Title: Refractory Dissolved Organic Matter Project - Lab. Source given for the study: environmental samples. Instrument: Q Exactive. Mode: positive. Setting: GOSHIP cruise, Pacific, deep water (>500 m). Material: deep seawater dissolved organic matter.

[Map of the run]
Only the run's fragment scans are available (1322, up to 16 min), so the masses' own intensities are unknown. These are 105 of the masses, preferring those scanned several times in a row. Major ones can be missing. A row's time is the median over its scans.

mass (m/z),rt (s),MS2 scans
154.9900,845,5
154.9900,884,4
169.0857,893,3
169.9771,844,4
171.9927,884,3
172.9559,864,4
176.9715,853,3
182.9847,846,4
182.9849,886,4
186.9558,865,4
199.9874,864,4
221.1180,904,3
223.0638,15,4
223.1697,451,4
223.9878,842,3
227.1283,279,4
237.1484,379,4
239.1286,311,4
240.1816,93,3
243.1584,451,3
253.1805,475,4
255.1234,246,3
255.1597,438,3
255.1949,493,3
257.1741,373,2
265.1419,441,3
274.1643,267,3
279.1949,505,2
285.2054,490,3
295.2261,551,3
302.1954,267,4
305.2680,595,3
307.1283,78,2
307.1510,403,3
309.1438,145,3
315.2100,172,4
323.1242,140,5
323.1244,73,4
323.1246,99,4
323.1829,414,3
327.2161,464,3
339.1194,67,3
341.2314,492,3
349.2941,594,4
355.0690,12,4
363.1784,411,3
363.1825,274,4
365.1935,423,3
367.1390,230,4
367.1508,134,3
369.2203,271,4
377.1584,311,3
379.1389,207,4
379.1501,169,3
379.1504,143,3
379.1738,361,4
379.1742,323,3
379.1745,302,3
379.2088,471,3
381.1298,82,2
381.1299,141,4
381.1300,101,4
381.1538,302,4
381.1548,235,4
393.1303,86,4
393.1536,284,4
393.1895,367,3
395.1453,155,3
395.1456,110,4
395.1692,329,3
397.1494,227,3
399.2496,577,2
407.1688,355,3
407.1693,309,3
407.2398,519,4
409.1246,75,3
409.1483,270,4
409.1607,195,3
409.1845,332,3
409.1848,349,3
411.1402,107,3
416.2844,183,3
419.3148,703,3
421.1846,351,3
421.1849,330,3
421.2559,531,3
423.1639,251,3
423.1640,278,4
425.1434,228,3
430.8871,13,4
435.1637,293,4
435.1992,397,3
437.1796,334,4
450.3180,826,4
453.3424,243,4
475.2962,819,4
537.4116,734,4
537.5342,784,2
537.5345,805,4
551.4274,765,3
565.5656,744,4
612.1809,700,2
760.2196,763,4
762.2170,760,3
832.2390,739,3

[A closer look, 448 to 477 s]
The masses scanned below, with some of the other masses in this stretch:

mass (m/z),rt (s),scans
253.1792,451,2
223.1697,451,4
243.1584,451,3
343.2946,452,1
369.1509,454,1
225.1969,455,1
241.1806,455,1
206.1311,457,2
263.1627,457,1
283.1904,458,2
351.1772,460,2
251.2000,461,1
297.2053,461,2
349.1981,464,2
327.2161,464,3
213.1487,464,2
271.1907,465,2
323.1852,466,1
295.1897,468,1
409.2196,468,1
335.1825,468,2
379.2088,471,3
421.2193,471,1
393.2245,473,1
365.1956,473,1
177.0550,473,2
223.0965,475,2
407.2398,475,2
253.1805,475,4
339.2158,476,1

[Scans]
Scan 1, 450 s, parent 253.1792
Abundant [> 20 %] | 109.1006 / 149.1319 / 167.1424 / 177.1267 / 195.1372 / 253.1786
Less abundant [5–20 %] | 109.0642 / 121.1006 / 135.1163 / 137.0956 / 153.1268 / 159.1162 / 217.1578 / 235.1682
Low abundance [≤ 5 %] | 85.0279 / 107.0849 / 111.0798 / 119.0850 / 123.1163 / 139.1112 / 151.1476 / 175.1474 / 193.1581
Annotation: Likely formula C15H24O3 ([M+H]+, ion C15H25O3+).
Peak formulas, by exact mass:
253.1786: precursor
235.1682: C15H23O2+ (H2O lost)
217.1578: C15H21O+ (2 H2O lost)
195.1372: C12H19O2+ (C3H6O lost)
193.1581: C13H21O+ (C2H4O2 lost)
177.1267: C12H17O+ (C3H8O2 lost)
175.1474: C13H19+ (C2H6O3 lost)
167.1424: C11H19O+ (C4H6O2 lost)
159.1162: C12H15+
153.1268: C10H17O+ (C5H8O2 lost)
151.1476: C11H19+ (C4H6O3 lost)
149.1319: C11H17+ (C4H8O3 lost)
139.1112: C9H15O+ (C6H10O2 lost)
137.0956: C9H13O+ (C6H12O2 lost)
135.1163: C10H15+ (C5H10O3 lost)
123.1163: C9H15+ (C6H10O3 lost)
121.1006: C9H13+ (C6H12O3 lost)
119.0850: C9H11+ (C6H14O3 lost)
111.0798: C7H11O+ (C8H14O2 lost)
109.1006: C8H13+ (C7H12O3 lost)
109.0642: C7H9O+ (C8H16O2 lost)
107.0849: C8H11+ (C7H14O3 lost)
85.0279: C4H5O2+ (C11H20O lost)

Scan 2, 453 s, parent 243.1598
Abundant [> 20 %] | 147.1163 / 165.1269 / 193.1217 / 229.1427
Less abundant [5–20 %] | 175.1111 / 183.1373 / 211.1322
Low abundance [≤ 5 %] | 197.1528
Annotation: Small ions: 165.1269 C11H17O+.

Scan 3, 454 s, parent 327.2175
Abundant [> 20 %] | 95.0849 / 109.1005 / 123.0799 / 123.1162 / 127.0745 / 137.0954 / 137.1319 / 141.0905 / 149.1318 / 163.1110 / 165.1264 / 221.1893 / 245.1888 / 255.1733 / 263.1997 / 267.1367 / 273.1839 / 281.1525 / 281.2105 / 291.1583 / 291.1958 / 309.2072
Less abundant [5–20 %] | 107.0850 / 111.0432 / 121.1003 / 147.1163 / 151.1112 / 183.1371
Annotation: Precursor loses H2O to 309.2072, 2 H2O to 291.1958, CH2O2 to 281.2105. Small ions: 165.1264 C11H17O+, 163.1110 C11H15O+, 151.1112 C10H15O+, 149.1318 C11H17+, 147.1163 C11H15+, 141.0905 C8H13O2+, 137.1319 C10H17+, 137.0954 C9H13O+, 127.0745 C7H11O2+, 123.1162 C9H15+, 123.0799 C8H11O+, 121.1003 C9H13+, 111.0432 C6H7O2+, 109.1005 C8H13+, 107.0850 C8H11+, 95.0849 C7H11+.

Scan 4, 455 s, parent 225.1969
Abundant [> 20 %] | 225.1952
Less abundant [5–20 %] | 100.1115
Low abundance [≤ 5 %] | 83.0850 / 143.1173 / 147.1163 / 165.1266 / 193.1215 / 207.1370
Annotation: Small ions: 165.1266 C11H17O+, 143.1173 C7H15N2O+, 100.1115 C6H14N+, 83.0850 C6H11+.

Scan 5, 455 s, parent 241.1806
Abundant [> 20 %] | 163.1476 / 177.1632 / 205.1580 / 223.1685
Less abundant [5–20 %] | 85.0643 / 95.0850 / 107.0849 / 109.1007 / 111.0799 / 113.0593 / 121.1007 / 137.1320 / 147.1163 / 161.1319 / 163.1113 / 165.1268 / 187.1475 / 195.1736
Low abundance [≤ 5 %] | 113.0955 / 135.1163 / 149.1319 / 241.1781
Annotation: Precursor loses 2 H2O to 205.1580, 3 H2O to 187.1475, CH2O2 + H2O to 177.1632. Small ions: 165.1268 C11H17O+, 163.1476 C12H19+, 137.1320 C10H17+, 121.1007 C9H13+, 113.0593 C6H9O2+, 111.0799 C7H11O+, 109.1007 C8H13+, 107.0849 C8H11+, 95.0850 C7H11+, 85.0643 C5H9O+.

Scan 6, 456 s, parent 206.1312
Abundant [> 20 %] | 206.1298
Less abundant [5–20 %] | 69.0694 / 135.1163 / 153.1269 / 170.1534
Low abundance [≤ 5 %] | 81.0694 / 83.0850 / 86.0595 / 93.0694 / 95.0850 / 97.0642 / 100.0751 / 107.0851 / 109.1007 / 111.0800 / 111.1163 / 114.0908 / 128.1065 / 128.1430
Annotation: Best ion formula, uncertain: C10H21ClNO+.
Peak formulas, by exact mass:
206.1298: precursor
170.1534: C10H20NO+ (HCl lost)
128.1430: C8H18N+ (C2H3ClO lost)
128.1065: C7H14NO+ (C3H7Cl lost)
114.0908: C6H12NO+ (C4H9Cl lost)
111.1163: C8H15+ (C2H6ClNO lost)
111.0800: C7H11O+
109.1007: C8H13+
107.0851: C8H11+
100.0751: C5H10NO+ (C5H11Cl lost)
97.0642: C6H9O+
95.0850: C7H11+
93.0694: C7H9+
86.0595: C4H8NO+ (C6H13Cl lost)
83.0850: C6H11+ (C4H10ClNO lost)
81.0694: C6H9+
69.0694: C5H9+ (C5H12ClNO lost)

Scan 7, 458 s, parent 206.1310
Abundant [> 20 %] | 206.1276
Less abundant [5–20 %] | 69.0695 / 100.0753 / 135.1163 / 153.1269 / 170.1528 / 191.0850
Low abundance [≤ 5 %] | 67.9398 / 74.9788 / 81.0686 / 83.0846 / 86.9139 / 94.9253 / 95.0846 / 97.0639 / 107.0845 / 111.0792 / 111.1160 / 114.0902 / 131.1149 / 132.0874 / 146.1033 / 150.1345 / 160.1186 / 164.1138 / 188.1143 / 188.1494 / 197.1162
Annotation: Small ions: 170.1528 C10H20NO+, 153.1269 C10H17O+, 135.1163 C10H15+, 111.1160 C8H15+, 100.0753 C5H10NO+, 69.0695 C5H9+.

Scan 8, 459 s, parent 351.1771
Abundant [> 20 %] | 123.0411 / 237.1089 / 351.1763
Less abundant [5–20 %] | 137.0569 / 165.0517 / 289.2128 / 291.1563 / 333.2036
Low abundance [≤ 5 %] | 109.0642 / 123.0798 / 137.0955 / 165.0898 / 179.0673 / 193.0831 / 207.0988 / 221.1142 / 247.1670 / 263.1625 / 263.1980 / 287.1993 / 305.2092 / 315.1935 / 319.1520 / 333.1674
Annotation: Likely formula C17H28O6 ([M+Na]+, ion C17H28NaO6+).
Peak formulas, by exact mass:
351.1763: precursor
291.1563: C15H24NaO4+ (C2H4O2 lost)
263.1980: C15H28NaO2+ (C2O4 lost)
263.1625: C16H23O3+
237.1089: C11H18NaO4+ (C6H10O2 lost)
221.1142: C11H18NaO3+ (C6H10O3 lost)
207.0988: C10H16NaO3+ (C7H12O3 lost)
193.0831: C9H14NaO3+ (C8H14O3 lost)
179.0673: C8H12NaO3+ (C9H16O3 lost)
165.0898: C10H13O2+ (C7H15NaO4 lost)
165.0517: C7H10NaO3+ (C10H18O3 lost)
137.0955: C9H13O+
137.0569: C6H10NaO2+
123.0798: C8H11O+
123.0411: C5H8NaO2+
109.0642: C7H9O+

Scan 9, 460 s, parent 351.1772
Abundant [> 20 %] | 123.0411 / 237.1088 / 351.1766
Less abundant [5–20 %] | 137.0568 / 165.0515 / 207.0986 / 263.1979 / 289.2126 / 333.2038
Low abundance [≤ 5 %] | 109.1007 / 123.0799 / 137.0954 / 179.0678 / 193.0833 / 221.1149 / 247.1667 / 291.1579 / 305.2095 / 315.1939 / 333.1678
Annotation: Likely formula C17H28O6 ([M+Na]+, ion C17H28NaO6+).
Peak formulas, by exact mass:
351.1766: precursor
291.1579: C17H23O4+
263.1979: C15H28NaO2+ (C2O4 lost)
247.1667: C14H24NaO2+ (C3H4O4 lost)
237.1088: C11H18NaO4+ (C6H10O2 lost)
207.0986: C10H16NaO3+ (C7H12O3 lost)
193.0833: C9H14NaO3+ (C8H14O3 lost)
179.0678: C8H12NaO3+ (C9H16O3 lost)
165.0515: C7H10NaO3+ (C10H18O3 lost)
137.0954: C9H13O+
137.0568: C6H10NaO2+
123.0799: C8H11O+
123.0411: C5H8NaO2+
109.1007: C8H13+

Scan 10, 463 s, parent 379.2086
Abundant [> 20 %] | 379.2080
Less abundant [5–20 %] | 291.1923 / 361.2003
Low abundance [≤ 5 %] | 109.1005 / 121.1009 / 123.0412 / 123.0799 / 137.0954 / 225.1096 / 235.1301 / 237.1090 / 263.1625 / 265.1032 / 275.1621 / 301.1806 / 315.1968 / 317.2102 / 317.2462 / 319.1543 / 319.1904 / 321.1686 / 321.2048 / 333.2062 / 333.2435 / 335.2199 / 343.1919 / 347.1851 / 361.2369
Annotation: Best ion formula, uncertain: C21H31O6+.

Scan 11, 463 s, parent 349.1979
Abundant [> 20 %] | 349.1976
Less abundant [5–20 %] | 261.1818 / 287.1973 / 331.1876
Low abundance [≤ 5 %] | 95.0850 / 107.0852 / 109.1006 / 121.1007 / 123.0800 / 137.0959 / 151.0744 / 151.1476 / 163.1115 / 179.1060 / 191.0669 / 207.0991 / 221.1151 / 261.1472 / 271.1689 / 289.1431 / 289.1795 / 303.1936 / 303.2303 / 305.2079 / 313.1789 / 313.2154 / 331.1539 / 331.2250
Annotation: Likely formula C18H30O5 ([M+Na]+, ion C18H30NaO5+).
Peak formulas, by exact mass:
349.1976: precursor
331.1876: C18H28NaO4+ (H2O lost)
305.2079: C17H30NaO3+ (CO2 lost)
289.1795: C18H25O3+
287.1973: C17H28NaO2+ (CH2O3 lost)
271.1689: C18H23O2+
261.1818: C15H26NaO2+ (C3H4O3 lost)
261.1472: C16H21O3+
207.0991: C10H16NaO3+ (C8H14O2 lost)
191.0669: C9H12NaO3+ (C9H18O2 lost)
179.1060: C11H15O2+ (C7H15NaO3 lost)
163.1115: C11H15O+ (C7H15NaO4 lost)
151.1476: C11H19+ (C7H11NaO5 lost)
151.0744: C9H11O2+ (C9H19NaO3 lost)
137.0959: C9H13O+
123.0800: C8H11O+
121.1007: C9H13+
109.1006: C8H13+
107.0852: C8H11+
95.0850: C7H11+

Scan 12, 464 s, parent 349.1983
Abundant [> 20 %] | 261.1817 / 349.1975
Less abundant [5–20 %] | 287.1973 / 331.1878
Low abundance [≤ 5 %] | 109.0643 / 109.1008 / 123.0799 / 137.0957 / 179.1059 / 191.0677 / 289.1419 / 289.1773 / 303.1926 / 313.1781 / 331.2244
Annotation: Likely formula C18H30O5 ([M+Na]+, ion C18H30NaO5+).
Peak formulas, by exact mass:
349.1975: precursor
303.1926: C17H28NaO3+ (CH2O2 lost)
287.1973: C17H28NaO2+ (CH2O3 lost)
261.1817: C15H26NaO2+ (C3H4O3 lost)
191.0677: C9H12NaO3+ (C9H18O2 lost)
179.1059: C11H15O2+ (C7H15NaO3 lost)
137.0957: C9H13O+
123.0799: C8H11O+
109.1008: C8H13+
109.0643: C7H9O+

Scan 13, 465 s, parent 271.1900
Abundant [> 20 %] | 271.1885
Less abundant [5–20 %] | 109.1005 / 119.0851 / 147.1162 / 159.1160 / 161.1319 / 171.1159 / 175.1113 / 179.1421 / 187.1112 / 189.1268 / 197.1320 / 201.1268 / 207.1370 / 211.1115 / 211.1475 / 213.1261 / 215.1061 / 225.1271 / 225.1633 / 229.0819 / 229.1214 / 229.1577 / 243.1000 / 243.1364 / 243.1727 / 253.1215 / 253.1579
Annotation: Best ion formula, uncertain: C15H27O4+. This ion alone may not settle the call.

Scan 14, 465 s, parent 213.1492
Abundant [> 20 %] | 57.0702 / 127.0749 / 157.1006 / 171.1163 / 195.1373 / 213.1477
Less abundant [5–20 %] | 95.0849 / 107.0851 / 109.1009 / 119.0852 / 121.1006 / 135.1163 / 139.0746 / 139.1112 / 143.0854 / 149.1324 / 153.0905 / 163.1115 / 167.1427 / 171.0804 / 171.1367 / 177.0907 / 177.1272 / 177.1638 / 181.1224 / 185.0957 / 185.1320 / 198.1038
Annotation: Precursor loses H2O to 195.1373, CH2O2 to 167.1427. Small ions: 171.1163 C13H15+, 167.1427 C11H19O+, 157.1006 C12H13+, 153.0905 C9H13O2+, 143.0854 C11H11+, 139.1112 C9H15O+, 135.1163 C10H15+, 127.0749 C7H11O2+, 121.1006 C9H13+, 109.1009 C8H13+, 107.0851 C8H11+, 95.0849 C7H11+.

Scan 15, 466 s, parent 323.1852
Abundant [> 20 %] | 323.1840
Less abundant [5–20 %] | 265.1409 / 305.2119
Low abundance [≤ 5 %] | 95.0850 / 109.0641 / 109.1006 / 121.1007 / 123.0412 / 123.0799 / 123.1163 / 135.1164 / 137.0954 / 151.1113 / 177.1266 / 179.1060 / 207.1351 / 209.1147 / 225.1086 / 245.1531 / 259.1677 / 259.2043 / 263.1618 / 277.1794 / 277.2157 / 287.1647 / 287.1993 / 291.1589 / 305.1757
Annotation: Precursor loses CH4O to 291.1589, 2 H2O to 287.1647, CH2O2 to 277.1794, C6H10O4 to 177.1266. Small ions: 151.1113 C10H15O+, 137.0954 C9H13O+, 135.1164 C10H15+, 123.1163 C9H15+, 123.0799 C8H11O+, 121.1007 C9H13+, 109.1006 C8H13+, 109.0641 C7H9O+, 95.0850 C7H11+.

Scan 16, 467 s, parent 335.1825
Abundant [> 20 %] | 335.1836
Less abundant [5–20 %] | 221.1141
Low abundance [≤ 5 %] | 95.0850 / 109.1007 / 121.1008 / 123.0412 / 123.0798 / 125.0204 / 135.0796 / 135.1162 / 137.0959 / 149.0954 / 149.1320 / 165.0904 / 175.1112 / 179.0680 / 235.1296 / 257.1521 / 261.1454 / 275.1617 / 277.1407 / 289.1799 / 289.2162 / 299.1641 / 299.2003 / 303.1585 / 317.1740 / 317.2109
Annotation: Precursor loses C2H4O2 to 275.1617. Small ions: 165.0904 C10H13O2+, 149.1320 C11H17+, 149.0954 C10H13O+, 137.0959 C9H13O+, 135.1162 C10H15+, 135.0796 C9H11O+, 123.0798 C8H11O+, 121.1008 C9H13+, 109.1007 C8H13+, 95.0850 C7H11+.

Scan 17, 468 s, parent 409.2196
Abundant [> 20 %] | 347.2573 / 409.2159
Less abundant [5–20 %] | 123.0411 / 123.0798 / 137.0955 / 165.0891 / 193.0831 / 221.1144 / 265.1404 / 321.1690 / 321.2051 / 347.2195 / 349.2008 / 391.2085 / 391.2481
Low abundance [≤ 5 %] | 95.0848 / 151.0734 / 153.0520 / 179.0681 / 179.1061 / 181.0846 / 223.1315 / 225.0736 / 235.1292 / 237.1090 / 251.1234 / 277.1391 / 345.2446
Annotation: Precursor loses H2O to 391.2085. Small ions: 137.0955 C9H13O+, 123.0798 C8H11O+, 95.0848 C7H11+.

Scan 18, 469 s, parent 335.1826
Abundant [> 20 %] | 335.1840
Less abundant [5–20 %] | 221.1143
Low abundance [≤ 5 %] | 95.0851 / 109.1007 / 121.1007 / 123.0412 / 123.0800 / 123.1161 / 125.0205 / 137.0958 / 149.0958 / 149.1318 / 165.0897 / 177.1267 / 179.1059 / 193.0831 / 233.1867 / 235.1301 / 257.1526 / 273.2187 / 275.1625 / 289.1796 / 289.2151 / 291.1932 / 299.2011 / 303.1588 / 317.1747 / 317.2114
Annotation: Precursor loses CO2 to 291.1932. Small ions: 149.1318 C11H17+, 149.0958 C10H13O+, 137.0958 C9H13O+, 123.1161 C9H15+, 123.0800 C8H11O+, 121.1007 C9H13+, 109.1007 C8H13+, 95.0851 C7H11+.

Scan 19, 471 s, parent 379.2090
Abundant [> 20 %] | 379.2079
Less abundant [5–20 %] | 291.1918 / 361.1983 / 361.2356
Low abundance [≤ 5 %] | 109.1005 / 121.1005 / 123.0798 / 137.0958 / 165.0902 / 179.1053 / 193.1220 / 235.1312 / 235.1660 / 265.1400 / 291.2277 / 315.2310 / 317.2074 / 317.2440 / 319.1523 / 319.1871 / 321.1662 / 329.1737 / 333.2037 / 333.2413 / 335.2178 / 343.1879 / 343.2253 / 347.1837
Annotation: Best ion formula, uncertain: C21H31O6+.

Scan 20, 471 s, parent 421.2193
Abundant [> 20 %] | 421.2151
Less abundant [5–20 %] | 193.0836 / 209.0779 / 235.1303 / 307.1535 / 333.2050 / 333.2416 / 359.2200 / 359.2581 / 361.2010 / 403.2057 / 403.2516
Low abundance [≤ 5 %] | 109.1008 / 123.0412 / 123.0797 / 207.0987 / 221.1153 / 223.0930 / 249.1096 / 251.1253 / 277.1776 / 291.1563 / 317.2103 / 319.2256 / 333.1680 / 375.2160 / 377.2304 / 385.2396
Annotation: Small ions: 123.0797 C8H11O+, 109.1008 C8H13+.

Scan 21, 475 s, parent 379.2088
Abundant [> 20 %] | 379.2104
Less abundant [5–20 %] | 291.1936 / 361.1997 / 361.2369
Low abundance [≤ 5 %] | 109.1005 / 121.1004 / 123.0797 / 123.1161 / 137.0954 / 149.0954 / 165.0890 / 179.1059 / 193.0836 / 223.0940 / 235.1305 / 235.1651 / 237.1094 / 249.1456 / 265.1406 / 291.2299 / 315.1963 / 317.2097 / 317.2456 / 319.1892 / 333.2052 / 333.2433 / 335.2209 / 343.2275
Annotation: Best ion formula, uncertain: C21H31O6+.
Peak formulas, by exact mass:
379.2104: precursor
361.1997: C21H29O5+ (H2O lost)
335.2209: C20H31O4+ (CO2 lost)
333.2052: C20H29O4+ (CH2O2 lost)
319.1892: C19H27O4+ (C2H4O2 lost)
317.2097: C20H29O3+ (CH2O3 lost)
291.2299: C19H31O2+ (C2O4 lost)
291.1936: C18H27O3+ (C3H4O3 lost)
179.1059: C11H15O2+
149.0954: C10H13O+
137.0954: C9H13O+
123.1161: C9H15+
123.0797: C8H11O+
121.1004: C9H13+
109.1005: C8H13+

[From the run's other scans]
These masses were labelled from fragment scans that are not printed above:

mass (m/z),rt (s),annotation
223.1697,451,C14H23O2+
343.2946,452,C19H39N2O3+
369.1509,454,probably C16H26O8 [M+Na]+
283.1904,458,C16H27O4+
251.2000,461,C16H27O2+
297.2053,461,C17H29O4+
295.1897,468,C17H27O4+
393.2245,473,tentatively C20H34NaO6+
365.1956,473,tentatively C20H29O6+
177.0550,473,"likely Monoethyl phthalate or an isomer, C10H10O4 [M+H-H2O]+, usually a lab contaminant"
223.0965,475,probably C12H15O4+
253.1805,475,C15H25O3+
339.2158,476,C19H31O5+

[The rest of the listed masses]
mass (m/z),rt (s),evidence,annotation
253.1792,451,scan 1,probably C15H24O3 [M+H]+
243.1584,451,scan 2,unknown
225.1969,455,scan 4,unknown
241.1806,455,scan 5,unknown
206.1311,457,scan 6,tentatively C10H21ClNO+
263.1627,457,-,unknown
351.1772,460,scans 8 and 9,probably C17H28O6 [M+Na]+
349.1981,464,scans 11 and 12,probably C18H30O5 [M+Na]+
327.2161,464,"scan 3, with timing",probably [M+H]+ of the molecule that gives 349.1981 (C18H30O5)
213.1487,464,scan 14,unknown
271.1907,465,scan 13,tentatively C15H27O4+
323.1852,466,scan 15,unknown
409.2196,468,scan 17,unknown
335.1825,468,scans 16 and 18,unknown
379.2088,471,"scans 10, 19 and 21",tentatively C21H31O6+
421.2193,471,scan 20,unknown
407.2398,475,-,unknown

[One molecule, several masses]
- At 464 s, 2 masses probably come from one molecule, C18H30O5: 349.1981 [M+Na]+ and 327.2161 [M+H]+.